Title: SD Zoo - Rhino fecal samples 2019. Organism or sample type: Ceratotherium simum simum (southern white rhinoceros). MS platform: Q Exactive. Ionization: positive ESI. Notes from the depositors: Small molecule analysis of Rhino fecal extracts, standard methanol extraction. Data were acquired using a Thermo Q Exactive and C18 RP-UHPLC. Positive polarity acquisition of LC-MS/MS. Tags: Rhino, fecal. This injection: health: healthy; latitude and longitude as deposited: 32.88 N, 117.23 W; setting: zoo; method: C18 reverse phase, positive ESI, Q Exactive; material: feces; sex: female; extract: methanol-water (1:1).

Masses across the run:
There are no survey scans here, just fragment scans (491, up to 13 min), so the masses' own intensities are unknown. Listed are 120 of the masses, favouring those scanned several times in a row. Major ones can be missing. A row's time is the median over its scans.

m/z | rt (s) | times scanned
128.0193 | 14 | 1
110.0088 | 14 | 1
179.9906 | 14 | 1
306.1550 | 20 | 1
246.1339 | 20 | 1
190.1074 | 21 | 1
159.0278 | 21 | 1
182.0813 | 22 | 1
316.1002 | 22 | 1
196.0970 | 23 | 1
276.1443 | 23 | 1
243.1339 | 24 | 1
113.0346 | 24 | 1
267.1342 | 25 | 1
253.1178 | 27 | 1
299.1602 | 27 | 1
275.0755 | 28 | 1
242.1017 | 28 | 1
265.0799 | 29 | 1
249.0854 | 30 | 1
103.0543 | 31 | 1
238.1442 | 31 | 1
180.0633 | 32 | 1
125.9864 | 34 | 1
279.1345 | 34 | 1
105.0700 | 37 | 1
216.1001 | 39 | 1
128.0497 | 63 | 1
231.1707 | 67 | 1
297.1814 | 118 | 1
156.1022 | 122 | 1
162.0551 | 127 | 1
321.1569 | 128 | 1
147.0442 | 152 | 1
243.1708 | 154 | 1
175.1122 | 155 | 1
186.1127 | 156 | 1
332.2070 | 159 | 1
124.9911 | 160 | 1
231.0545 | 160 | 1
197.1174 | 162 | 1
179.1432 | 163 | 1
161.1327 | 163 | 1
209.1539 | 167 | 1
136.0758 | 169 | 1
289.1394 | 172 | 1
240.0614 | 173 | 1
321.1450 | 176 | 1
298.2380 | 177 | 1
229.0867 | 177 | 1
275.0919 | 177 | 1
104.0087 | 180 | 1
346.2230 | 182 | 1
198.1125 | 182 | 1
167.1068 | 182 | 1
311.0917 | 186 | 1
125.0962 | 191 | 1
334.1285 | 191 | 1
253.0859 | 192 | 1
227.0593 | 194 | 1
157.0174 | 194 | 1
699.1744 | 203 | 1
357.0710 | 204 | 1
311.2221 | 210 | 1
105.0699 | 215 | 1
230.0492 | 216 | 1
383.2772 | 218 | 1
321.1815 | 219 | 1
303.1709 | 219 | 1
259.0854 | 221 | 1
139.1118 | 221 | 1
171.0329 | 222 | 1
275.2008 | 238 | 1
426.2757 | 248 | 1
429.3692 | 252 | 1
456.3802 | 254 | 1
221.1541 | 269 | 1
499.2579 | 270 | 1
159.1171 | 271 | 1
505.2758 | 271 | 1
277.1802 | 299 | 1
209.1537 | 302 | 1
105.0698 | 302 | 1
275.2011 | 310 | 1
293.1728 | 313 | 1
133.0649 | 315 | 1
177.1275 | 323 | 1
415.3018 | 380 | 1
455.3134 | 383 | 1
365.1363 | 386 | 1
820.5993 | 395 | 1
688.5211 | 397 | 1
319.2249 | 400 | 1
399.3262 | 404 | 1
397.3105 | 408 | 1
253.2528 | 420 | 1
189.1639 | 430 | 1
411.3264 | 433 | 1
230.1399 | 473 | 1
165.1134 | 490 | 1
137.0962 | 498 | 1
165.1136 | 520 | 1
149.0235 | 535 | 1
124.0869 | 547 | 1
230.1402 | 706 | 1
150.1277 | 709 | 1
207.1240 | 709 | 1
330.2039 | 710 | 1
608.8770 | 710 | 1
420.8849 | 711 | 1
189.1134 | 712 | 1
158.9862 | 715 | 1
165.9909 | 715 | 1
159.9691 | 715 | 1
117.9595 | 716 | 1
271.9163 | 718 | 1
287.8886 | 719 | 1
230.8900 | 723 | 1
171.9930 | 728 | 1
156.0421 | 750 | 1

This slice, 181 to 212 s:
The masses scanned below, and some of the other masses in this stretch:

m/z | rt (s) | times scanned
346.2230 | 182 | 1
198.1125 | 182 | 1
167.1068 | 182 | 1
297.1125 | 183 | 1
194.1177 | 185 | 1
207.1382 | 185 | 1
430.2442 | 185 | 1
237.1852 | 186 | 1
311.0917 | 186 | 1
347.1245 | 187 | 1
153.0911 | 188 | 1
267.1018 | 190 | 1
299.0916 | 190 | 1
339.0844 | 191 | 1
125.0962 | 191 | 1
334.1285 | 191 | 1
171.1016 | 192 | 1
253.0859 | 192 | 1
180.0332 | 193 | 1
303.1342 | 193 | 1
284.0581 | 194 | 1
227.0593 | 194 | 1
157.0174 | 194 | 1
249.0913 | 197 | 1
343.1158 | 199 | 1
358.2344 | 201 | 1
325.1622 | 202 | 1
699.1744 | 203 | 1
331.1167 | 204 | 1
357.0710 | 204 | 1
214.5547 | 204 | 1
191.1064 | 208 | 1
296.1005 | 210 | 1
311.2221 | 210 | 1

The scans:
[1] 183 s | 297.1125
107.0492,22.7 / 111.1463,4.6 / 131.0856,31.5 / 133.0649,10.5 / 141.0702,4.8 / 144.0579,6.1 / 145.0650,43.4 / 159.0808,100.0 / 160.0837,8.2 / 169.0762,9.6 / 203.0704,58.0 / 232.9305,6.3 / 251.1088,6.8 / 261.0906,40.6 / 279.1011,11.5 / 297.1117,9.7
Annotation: Composition C18H17O4+; not identified further.
Annotated peaks: 297.1117: precursor | 279.1011: C18H15O3+ (loss of H2O) | 261.0906: C18H13O2+ (loss of 2 H2O) | 203.0704: C12H11O3+ (loss of C6H6O) | 159.0808: C11H11O+ (loss of C7H6O3) | 145.0650: C10H9O+ (loss of C8H8O3) | 141.0702: C11H9+ (loss of C7H8O4) | 133.0649: C9H9O+ (loss of C9H8O3) | 131.0856: C10H11+ (loss of C8H6O4) | 107.0492: C7H7O+ (loss of C11H10O3)

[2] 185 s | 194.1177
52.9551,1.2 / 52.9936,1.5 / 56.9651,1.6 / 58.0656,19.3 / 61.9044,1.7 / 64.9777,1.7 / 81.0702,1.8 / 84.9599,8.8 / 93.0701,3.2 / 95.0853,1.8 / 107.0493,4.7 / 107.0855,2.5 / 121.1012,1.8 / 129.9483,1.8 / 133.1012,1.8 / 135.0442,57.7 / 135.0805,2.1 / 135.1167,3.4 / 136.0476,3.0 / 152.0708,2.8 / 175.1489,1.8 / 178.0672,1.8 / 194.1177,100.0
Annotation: Composition C11H16NO2+; not identified further.
Annotated peaks: 194.1177: precursor | 152.0708: C8H10NO2+ (loss of C3H6) | 135.1167: C10H15+ (loss of CHNO2) | 135.0442: C8H7O2+ (loss of C3H9N) | 107.0855: C8H11+ (loss of C3H5NO2) | 107.0493: C7H7O+ (loss of C4H9NO) | 93.0701: C7H9+ (loss of C4H7NO2) | 58.0656: C3H8N+ (loss of C8H8O2)

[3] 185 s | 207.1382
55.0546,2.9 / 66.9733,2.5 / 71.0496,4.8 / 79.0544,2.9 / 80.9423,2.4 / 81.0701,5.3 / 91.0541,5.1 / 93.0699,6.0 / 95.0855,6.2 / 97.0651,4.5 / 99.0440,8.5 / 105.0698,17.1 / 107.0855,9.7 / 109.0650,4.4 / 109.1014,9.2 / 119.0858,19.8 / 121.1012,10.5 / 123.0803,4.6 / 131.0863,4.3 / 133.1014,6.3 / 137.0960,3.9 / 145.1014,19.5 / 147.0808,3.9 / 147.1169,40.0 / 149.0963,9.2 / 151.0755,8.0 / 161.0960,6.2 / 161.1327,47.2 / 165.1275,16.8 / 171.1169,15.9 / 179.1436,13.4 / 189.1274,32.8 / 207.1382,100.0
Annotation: Composition C13H19O2+; not identified further.
Annotated peaks: 207.1382: precursor | 189.1274: C13H17O+ (loss of H2O) | 179.1436: C12H19O+ (loss of CO) | 171.1169: C13H15+ (loss of 2 H2O) | 165.1275: C11H17O+ (loss of C2H2O) | 161.1327: C12H17+ (loss of CH2O2) | 161.0960: C11H13O+ (loss of C2H6O) | 151.0755: C9H11O2+ (loss of C4H8) | 149.0963: C10H13O+ (loss of C3H6O) | 147.1169: C11H15+ (loss of C2H4O2) | 147.0808: C10H11O+ (loss of C3H8O) | 145.1014: C11H13+ (loss of C2H6O2) | 137.0960: C9H13O+ (loss of C4H6O) | 133.1014: C10H13+ (loss of C3H6O2) | 131.0863: C10H11+ (loss of C3H8O2) | 123.0803: C8H11O+ (loss of C5H8O) | 121.1012: C9H13+ (loss of C4H6O2) | 119.0858: C9H11+ (loss of C4H8O2) | 109.1014: C8H13+ (loss of C5H6O2) | 109.0650: C7H9O+ (loss of C6H10O) | 107.0855: C8H11+ (loss of C5H8O2) | 105.0698: C8H9+ (loss of C5H10O2) | 99.0440: C5H7O2+ (loss of C8H12) | 97.0651: C6H9O+ (loss of C7H10O) | 95.0855: C7H11+ (loss of C6H8O2) | 93.0699: C7H9+ (loss of C6H10O2) | 91.0541: C7H7+ (loss of C6H12O2) | 81.0701: C6H9+ (loss of C7H10O2) | 79.0544: C6H7+ (loss of C7H12O2) | 71.0496: C4H7O+ (loss of C9H12O) | 55.0546: C4H7+ (loss of C9H12O2)

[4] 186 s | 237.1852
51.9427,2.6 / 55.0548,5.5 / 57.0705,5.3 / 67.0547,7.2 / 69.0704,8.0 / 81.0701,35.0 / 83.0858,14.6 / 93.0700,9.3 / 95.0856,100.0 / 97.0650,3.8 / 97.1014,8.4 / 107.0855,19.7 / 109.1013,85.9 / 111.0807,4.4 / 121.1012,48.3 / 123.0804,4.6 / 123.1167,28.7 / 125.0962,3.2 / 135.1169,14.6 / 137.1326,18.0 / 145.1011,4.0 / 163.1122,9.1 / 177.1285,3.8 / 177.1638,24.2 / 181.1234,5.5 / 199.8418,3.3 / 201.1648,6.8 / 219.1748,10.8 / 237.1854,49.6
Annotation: Composition C15H25O2+; not identified further.
Annotated peaks: 237.1854: precursor | 219.1748: C15H23O+ (loss of H2O) | 201.1648: C15H21+ (loss of 2 H2O) | 181.1234: C11H17O2+ (loss of C4H8) | 177.1638: C13H21+ (loss of C2H4O2) | 163.1122: C11H15O+ (loss of C4H10O) | 137.1326: C10H17+ (loss of C5H8O2) | 135.1169: C10H15+ (loss of C5H10O2) | 123.1167: C9H15+ (loss of C6H10O2) | 123.0804: C8H11O+ (loss of C7H14O) | 121.1012: C9H13+ (loss of C6H12O2) | 111.0807: C7H11O+ (loss of C8H14O) | 109.1013: C8H13+ (loss of C7H12O2) | 107.0855: C8H11+ (loss of C7H14O2) | 97.1014: C7H13+ (loss of C8H12O2) | 95.0856: C7H11+ (loss of C8H14O2) | 93.0700: C7H9+ (loss of C8H16O2) | 83.0858: C6H11+ (loss of C9H14O2) | 81.0701: C6H9+ (loss of C9H16O2) | 69.0704: C5H9+ (loss of C10H16O2) | 67.0547: C5H7+ (loss of C10H18O2) | 57.0705: C4H9+ (loss of C11H16O2) | 55.0548: C4H7+ (loss of C11H18O2)

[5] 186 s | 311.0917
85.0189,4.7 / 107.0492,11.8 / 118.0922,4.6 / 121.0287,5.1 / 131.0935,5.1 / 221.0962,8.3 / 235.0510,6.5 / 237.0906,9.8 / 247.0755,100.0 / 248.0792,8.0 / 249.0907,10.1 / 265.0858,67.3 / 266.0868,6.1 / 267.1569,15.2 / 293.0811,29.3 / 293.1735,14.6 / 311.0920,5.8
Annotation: C18H15O5+; most likely C18H14O5 as [M+H]+. No structure assigned.
Annotated peaks: 311.0920: precursor | 293.0811: C18H13O4+ (loss of H2O) | 265.0858: C17H13O3+ (loss of CH2O2) | 249.0907: C17H13O2+ (loss of CH2O3) | 247.0755: C17H11O2+ (loss of CH2O2 + H2O) | 237.0906: C16H13O2+ (loss of C2H2O3) | 221.0962: C16H13O+ (loss of C2H2O4) | 121.0287: C7H5O2+ (loss of C11H10O3) | 107.0492: C7H7O+

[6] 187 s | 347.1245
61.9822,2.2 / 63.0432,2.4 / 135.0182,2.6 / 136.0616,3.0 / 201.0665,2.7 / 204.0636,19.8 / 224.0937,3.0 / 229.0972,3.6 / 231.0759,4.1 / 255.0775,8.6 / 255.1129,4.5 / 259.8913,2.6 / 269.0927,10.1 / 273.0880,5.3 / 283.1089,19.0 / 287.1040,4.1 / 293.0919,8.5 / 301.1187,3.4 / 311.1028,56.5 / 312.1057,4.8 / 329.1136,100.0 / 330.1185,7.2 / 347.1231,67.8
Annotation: C17H19N2O6+; most likely C17H18N2O6 as [M+H]+. No structure assigned.
Annotated peaks: 347.1231: precursor | 329.1136: C17H17N2O5+ (loss of H2O) | 311.1028: C17H15N2O4+ (loss of 2 H2O) | 293.0919: C17H13N2O3+ (loss of 3 H2O) | 287.1040: C15H15N2O4+ (loss of C2H4O2) | 283.1089: C16H15N2O3+ (loss of CH2O2 + H2O) | 273.0880: C14H13N2O4+ (loss of C3H6O2) | 269.0927: C15H13N2O3+ (loss of C2H6O3) | 255.1129: C15H15N2O2+ (loss of C2H4O4) | 255.0775: C14H11N2O3+ (loss of C3H8O3) | 231.0759: C12H11N2O3+ (loss of C5H8O3)
Candidates for C17H18N2O6 [M+H]+, with the chance of each: O=Cc1cc(CCC(=O)O)c(Cc2[nH]c(C=O)cc2CCC(=O)O)[nH]1: 0.21 | other: 0.79

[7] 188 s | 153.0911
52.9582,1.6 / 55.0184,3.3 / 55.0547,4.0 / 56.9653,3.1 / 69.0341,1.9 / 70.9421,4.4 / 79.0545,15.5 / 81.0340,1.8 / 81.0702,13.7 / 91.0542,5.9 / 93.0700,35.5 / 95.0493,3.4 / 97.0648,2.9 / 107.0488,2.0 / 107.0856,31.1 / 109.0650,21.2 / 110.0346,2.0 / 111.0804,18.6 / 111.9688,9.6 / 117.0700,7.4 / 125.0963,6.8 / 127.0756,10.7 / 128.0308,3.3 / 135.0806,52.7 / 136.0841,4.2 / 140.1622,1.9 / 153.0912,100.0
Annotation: Composition C9H13O2+; not identified further.
Annotated peaks: 153.0912: precursor | 135.0806: C9H11O+ (loss of H2O) | 127.0756: C7H11O2+ (loss of C2H2) | 125.0963: C8H13O+ (loss of CO) | 117.0700: C9H9+ (loss of 2 H2O) | 111.0804: C7H11O+ (loss of C2H2O) | 109.0650: C7H9O+ (loss of C2H4O) | 107.0856: C8H11+ (loss of CH2O2) | 97.0648: C6H9O+ (loss of C3H4O) | 95.0493: C6H7O+ (loss of C3H6O) | 93.0700: C7H9+ (loss of C2H4O2) | 91.0542: C7H7+ (loss of C2H6O2) | 81.0702: C6H9+ (loss of C3H4O2) | 79.0545: C6H7+ (loss of C3H6O2) | 55.0547: C4H7+ (loss of C5H6O2) | 55.0184: C3H3O+ (loss of C6H10O)

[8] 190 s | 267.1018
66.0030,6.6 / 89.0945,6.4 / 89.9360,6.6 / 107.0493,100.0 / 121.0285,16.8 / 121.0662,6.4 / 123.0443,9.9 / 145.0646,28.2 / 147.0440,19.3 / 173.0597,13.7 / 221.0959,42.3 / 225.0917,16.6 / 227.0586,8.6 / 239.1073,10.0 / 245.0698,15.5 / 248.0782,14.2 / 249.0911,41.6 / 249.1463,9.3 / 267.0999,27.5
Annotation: Composition C17H15O3+; not identified further.
Annotated peaks: 267.0999: precursor | 249.0911: C17H13O2+ (loss of H2O) | 239.1073: C16H15O2+ (loss of CO) | 225.0917: C15H13O2+ (loss of C2H2O) | 221.0959: C16H13O+ (loss of CH2O2) | 173.0597: C11H9O2+ (loss of C6H6O) | 147.0440: C9H7O2+ (loss of C8H8O) | 145.0646: C10H9O+ (loss of C7H6O2) | 123.0443: C7H7O2+ (loss of C10H8O) | 121.0285: C7H5O2+ (loss of C10H10O) | 107.0493: C7H7O+ (loss of C10H8O2)

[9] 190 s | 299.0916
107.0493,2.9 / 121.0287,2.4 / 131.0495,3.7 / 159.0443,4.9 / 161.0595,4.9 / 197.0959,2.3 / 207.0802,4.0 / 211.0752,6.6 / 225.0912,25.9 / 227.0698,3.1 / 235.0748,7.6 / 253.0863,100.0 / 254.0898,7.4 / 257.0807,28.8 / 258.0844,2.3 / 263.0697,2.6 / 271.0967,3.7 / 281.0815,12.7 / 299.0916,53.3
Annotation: Composition C17H15O5+; not identified further.
Annotated peaks: 299.0916: precursor | 281.0815: C17H13O4+ (loss of H2O) | 257.0807: C15H13O4+ (loss of C2H2O) | 253.0863: C16H13O3+ (loss of CH2O2) | 235.0748: C16H11O2+ (loss of CH2O2 + H2O) | 225.0912: C15H13O2+ (loss of C2H2O3) | 211.0752: C14H11O2+ (loss of C3H4O3) | 161.0595: C10H9O2+ (loss of C7H6O3) | 159.0443: C10H7O2+ (loss of C7H8O3)

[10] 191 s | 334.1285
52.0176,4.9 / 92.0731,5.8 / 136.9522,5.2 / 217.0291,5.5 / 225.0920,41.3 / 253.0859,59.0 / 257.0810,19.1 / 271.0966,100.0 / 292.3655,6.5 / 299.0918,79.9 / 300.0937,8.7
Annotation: C17H20NO6+; most likely C17H16O6 as [M+NH4]+. No structure assigned.
Annotated peaks: 299.0918: C17H15O5+ (loss of H2O + NH3) | 271.0966: C16H15O4+ (loss of CH5NO2) | 257.0810: C15H13O4+ (loss of C2H7NO2) | 253.0859: C16H13O3+ | 225.0920: C15H13O2+ (loss of C2H7NO4)
Candidates for C17H16O6 [M+NH4]+, with the chance of each: O=C(O)Cc1cc(Cc2ccc(O)c(CC(=O)O)c2)ccc1O: 0.20 | O=C(O)CCc1ccc(O)c(-c2cc(CC(=O)O)ccc2O)c1 (in silico): 0.04 | other: 0.76

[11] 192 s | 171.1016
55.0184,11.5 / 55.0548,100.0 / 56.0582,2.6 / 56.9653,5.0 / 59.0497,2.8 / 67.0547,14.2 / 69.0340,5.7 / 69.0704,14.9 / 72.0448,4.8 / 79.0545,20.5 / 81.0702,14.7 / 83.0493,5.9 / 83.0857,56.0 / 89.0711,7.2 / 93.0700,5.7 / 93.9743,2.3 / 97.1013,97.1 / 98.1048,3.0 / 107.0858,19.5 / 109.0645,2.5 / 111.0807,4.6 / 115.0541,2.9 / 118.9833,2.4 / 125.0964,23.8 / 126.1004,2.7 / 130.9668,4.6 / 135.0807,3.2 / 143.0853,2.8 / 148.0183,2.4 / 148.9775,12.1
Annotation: Composition C9H15O3+; not identified further. Likely class: Lactones.
Annotated peaks: 125.0964: C8H13O+ (loss of CH2O2) | 111.0807: C7H11O+ (loss of C2H4O2) | 107.0858: C8H11+ (loss of CH2O2 + H2O) | 97.1013: C7H13+ (loss of C2H2O3) | 93.0700: C7H9+ (loss of C2H6O3) | 83.0857: C6H11+ (loss of C3H4O3) | 83.0493: C5H7O+ (loss of C4H8O2) | 81.0702: C6H9+ (loss of C3H6O3) | 79.0545: C6H7+ (loss of C3H8O3) | 69.0704: C5H9+ (loss of C4H6O3) | 69.0340: C4H5O+ (loss of C5H10O2) | 67.0547: C5H7+ (loss of C4H8O3) | 55.0548: C4H7+ (loss of C5H8O3) | 55.0184: C3H3O+ (loss of C6H12O2)

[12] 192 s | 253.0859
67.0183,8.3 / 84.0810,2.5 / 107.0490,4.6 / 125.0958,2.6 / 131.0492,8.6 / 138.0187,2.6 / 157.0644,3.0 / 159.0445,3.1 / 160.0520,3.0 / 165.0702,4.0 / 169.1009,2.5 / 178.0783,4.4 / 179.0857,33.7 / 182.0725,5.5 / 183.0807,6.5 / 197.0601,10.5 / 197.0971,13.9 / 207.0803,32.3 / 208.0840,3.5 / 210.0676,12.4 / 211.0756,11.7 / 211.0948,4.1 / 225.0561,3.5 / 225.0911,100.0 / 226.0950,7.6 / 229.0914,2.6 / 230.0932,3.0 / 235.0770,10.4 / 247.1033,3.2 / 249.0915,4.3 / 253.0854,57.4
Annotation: Composition C16H13O3+; not identified further.
Annotated peaks: 253.0854: precursor | 225.0911: C15H13O2+ (loss of CO) | 211.0756: C14H11O2+ (loss of C2H2O) | 210.0676: C14H10O2+• | 207.0803: C15H11O+ (loss of CH2O2) | 197.0971: C14H13O+ (loss of C2O2) | 197.0601: C13H9O2+ (loss of C3H4O) | 183.0807: C13H11O+ (loss of C3H2O2) | 179.0857: C14H11+ (loss of C2H2O3) | 131.0492: C9H7O+ (loss of C7H6O2) | 107.0490: C7H7O+ (loss of C9H6O2) | 67.0183: C4H3O+ (loss of C12H10O2)

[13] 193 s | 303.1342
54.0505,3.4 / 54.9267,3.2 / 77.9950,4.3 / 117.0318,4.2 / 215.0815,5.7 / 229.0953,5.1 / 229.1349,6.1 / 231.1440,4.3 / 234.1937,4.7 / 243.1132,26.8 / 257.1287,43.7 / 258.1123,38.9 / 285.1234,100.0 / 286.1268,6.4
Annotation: C16H19N2O4+; most likely C16H18N2O4 as [M+H]+. No structure assigned.
Annotated peaks: 285.1234: C16H17N2O3+ (loss of H2O) | 258.1123: C15H16NO3+ (loss of CH3NO) | 257.1287: C15H17N2O2+ (loss of CH2O2) | 243.1132: C14H15N2O2+ (loss of C2H4O2) | 229.1349: C14H17N2O+ (loss of C2H2O3) | 215.0815: C12H11N2O2+ (loss of C4H8O2)
Candidates for C16H18N2O4 [M+H]+, with the chance of each: C=CC1=C(C)C(=CC2=C(C)C(CCC(=O)O)C(=O)N2)NC1=O: 0.38 | C=CC1=C(C)C(=O)NC1=CC1=C(C)C(CCC(=O)O)C(=O)N1: 0.35 | other: 0.27

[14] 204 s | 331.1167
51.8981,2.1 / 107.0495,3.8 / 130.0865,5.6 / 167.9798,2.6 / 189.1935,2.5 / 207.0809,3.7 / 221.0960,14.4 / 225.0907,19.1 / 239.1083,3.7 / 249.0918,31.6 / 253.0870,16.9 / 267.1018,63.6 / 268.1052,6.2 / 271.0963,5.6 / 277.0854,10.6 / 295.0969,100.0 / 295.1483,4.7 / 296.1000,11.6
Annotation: C18H19O6+; most likely C18H18O6 as [M+H]+. No structure assigned.
Annotated peaks: 295.0969: C18H15O4+ (loss of 2 H2O) | 277.0854: C18H13O3+ (loss of 3 H2O) | 271.0963: C16H15O4+ (loss of C2H4O2) | 267.1018: C17H15O3+ (loss of CH2O2 + H2O) | 253.0870: C16H13O3+ (loss of C2H6O3) | 249.0918: C17H13O2+ | 225.0907: C15H13O2+ (loss of C3H6O4) | 221.0960: C16H13O+ (loss of C2H6O5)
Candidates for C18H18O6 [M+H]+, with the chance of each: O=C(O)CCc1ccc(O)c(-c2cc(CCC(=O)O)ccc2O)c1: 0.26 | O=C(O)CCc1ccc(Oc2cc(CCC(=O)O)ccc2O)cc1: 0.08 | other: 0.66

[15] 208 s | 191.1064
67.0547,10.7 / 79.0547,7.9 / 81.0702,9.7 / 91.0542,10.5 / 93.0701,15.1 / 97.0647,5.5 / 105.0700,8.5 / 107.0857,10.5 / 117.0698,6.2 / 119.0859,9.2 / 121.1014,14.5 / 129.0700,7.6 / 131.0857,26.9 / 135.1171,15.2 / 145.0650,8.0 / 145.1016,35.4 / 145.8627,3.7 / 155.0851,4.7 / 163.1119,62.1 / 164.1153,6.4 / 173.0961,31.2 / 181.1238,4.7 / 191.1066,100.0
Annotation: Composition C12H15O2+; not identified further.
Annotated peaks: 191.1066: precursor | 173.0961: C12H13O+ (loss of H2O) | 163.1119: C11H15O+ (loss of CO) | 155.0851: C12H11+ (loss of 2 H2O) | 145.1016: C11H13+ (loss of CH2O2) | 145.0650: C10H9O+ (loss of C2H6O) | 135.1171: C10H15+ (loss of C2O2) | 131.0857: C10H11+ (loss of C2H4O2) | 129.0700: C10H9+ (loss of C2H6O2) | 121.1014: C9H13+ (loss of C3H2O2) | 119.0859: C9H11+ (loss of C3H4O2) | 117.0698: C9H9+ (loss of C3H6O2) | 107.0857: C8H11+ (loss of C4H4O2) | 105.0700: C8H9+ (loss of C4H6O2) | 97.0647: C6H9O+ (loss of C6H6O) | 93.0701: C7H9+ (loss of C5H6O2) | 91.0542: C7H7+ (loss of C5H8O2) | 81.0702: C6H9+ (loss of C6H6O2) | 79.0547: C6H7+ (loss of C6H8O2) | 67.0547: C5H7+ (loss of C7H8O2)
Candidates, with the chance of each: CCC=Cc1oc(O)c2c1CCC=C2 as [M+H]+: 0.09 | O=C1CC2CCC(=O)C2CC=CCCO1 as [M+H-H2O]+: 0.05 | O=C(O)CCCCCCC1=CC=CC1=O as [M+H-H2O]+ (in silico): 0.04 | other: 0.82

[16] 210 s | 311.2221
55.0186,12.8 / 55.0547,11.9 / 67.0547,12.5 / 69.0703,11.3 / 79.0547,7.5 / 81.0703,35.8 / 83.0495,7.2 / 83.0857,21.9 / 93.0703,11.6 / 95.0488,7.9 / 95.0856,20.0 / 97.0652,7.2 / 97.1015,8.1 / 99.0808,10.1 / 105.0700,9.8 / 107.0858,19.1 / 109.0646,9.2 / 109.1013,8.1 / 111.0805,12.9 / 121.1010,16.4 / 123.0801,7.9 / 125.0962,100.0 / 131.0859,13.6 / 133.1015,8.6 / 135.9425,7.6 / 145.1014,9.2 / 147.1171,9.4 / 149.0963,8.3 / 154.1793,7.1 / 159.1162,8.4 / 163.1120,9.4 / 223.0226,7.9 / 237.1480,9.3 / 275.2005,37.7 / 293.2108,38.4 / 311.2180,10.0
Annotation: Composition C18H31O4+; not identified further. Likely class: Fatty Acyls.
Annotated peaks: 293.2108: C18H29O3+ (loss of H2O) | 275.2005: C18H27O2+ (loss of 2 H2O) | 237.1480: C14H21O3+ (loss of C4H10O) | 163.1120: C11H15O+ (loss of C7H16O3) | 159.1162: C12H15+ | 149.0963: C10H13O+ (loss of C8H18O3) | 147.1171: C11H15+ (loss of C7H16O4) | 145.1014: C11H13+ | 133.1015: C10H13+ (loss of C8H18O4) | 131.0859: C10H11+ | 125.0962: C8H13O+ (loss of C10H18O3) | 123.0801: C8H11O+ (loss of C10H20O3) | 121.1010: C9H13+ (loss of C9H18O4) | 111.0805: C7H11O+ | 109.1013: C8H13+ | 109.0646: C7H9O+ | 107.0858: C8H11+ | 105.0700: C8H9+ | 99.0808: C6H11O+ | 97.1015: C7H13+ | 97.0652: C6H9O+ | 95.0856: C7H11+ | 95.0488: C6H7O+ | 93.0703: C7H9+ | 83.0857: C6H11+ | 83.0495: C5H7O+ | 81.0703: C6H9+ | 79.0547: C6H7+ | 69.0703: C5H9+ | 67.0547: C5H7+ | 55.0547: C4H7+ | 55.0186: C3H3O+

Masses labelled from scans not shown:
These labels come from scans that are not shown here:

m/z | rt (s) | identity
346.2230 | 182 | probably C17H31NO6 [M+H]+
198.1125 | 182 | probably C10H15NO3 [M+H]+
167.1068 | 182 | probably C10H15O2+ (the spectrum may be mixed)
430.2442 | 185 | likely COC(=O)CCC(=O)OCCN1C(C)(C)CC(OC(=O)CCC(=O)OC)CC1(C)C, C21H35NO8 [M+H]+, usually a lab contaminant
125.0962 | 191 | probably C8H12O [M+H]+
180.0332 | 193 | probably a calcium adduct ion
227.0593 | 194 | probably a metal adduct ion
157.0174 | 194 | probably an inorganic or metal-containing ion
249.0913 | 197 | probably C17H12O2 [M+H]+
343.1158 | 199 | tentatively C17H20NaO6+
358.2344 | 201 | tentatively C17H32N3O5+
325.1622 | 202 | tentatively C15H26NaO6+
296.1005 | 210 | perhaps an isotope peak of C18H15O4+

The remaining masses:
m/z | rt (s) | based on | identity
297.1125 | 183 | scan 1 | C18H17O4+
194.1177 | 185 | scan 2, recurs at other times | C11H16NO2+ (perhaps background, or a peak's tail)
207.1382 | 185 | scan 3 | C13H19O2+
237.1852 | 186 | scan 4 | C15H25O2+
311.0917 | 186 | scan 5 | probably C18H14O5 [M+H]+
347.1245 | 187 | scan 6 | probably C17H18N2O6 [M+H]+
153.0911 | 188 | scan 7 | C9H13O2+
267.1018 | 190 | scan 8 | C17H15O3+
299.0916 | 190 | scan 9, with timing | probably [M+H-H2O]+ of the molecule that gives 334.1285 (C17H16O6)
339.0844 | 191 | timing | probably [M+Na]+ of the molecule that gives 334.1285 (C17H16O6)
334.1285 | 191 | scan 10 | probably C17H16O6 [M+NH4]+
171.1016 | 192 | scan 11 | C9H15O3+
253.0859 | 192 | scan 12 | C16H13O3+
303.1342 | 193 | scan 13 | probably C16H18N2O4 [M+H]+
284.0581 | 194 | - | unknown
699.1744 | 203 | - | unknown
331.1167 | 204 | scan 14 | probably C18H18O6 [M+H]+
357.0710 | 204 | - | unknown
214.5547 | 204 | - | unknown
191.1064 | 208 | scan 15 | C12H15O2+
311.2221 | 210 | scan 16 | C18H31O4+

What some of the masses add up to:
- At 191 s, 3 masses probably come from one molecule, C17H16O6: 334.1285 [M+NH4]+, 339.0844 [M+Na]+ and 299.0916 [M+H-H2O]+.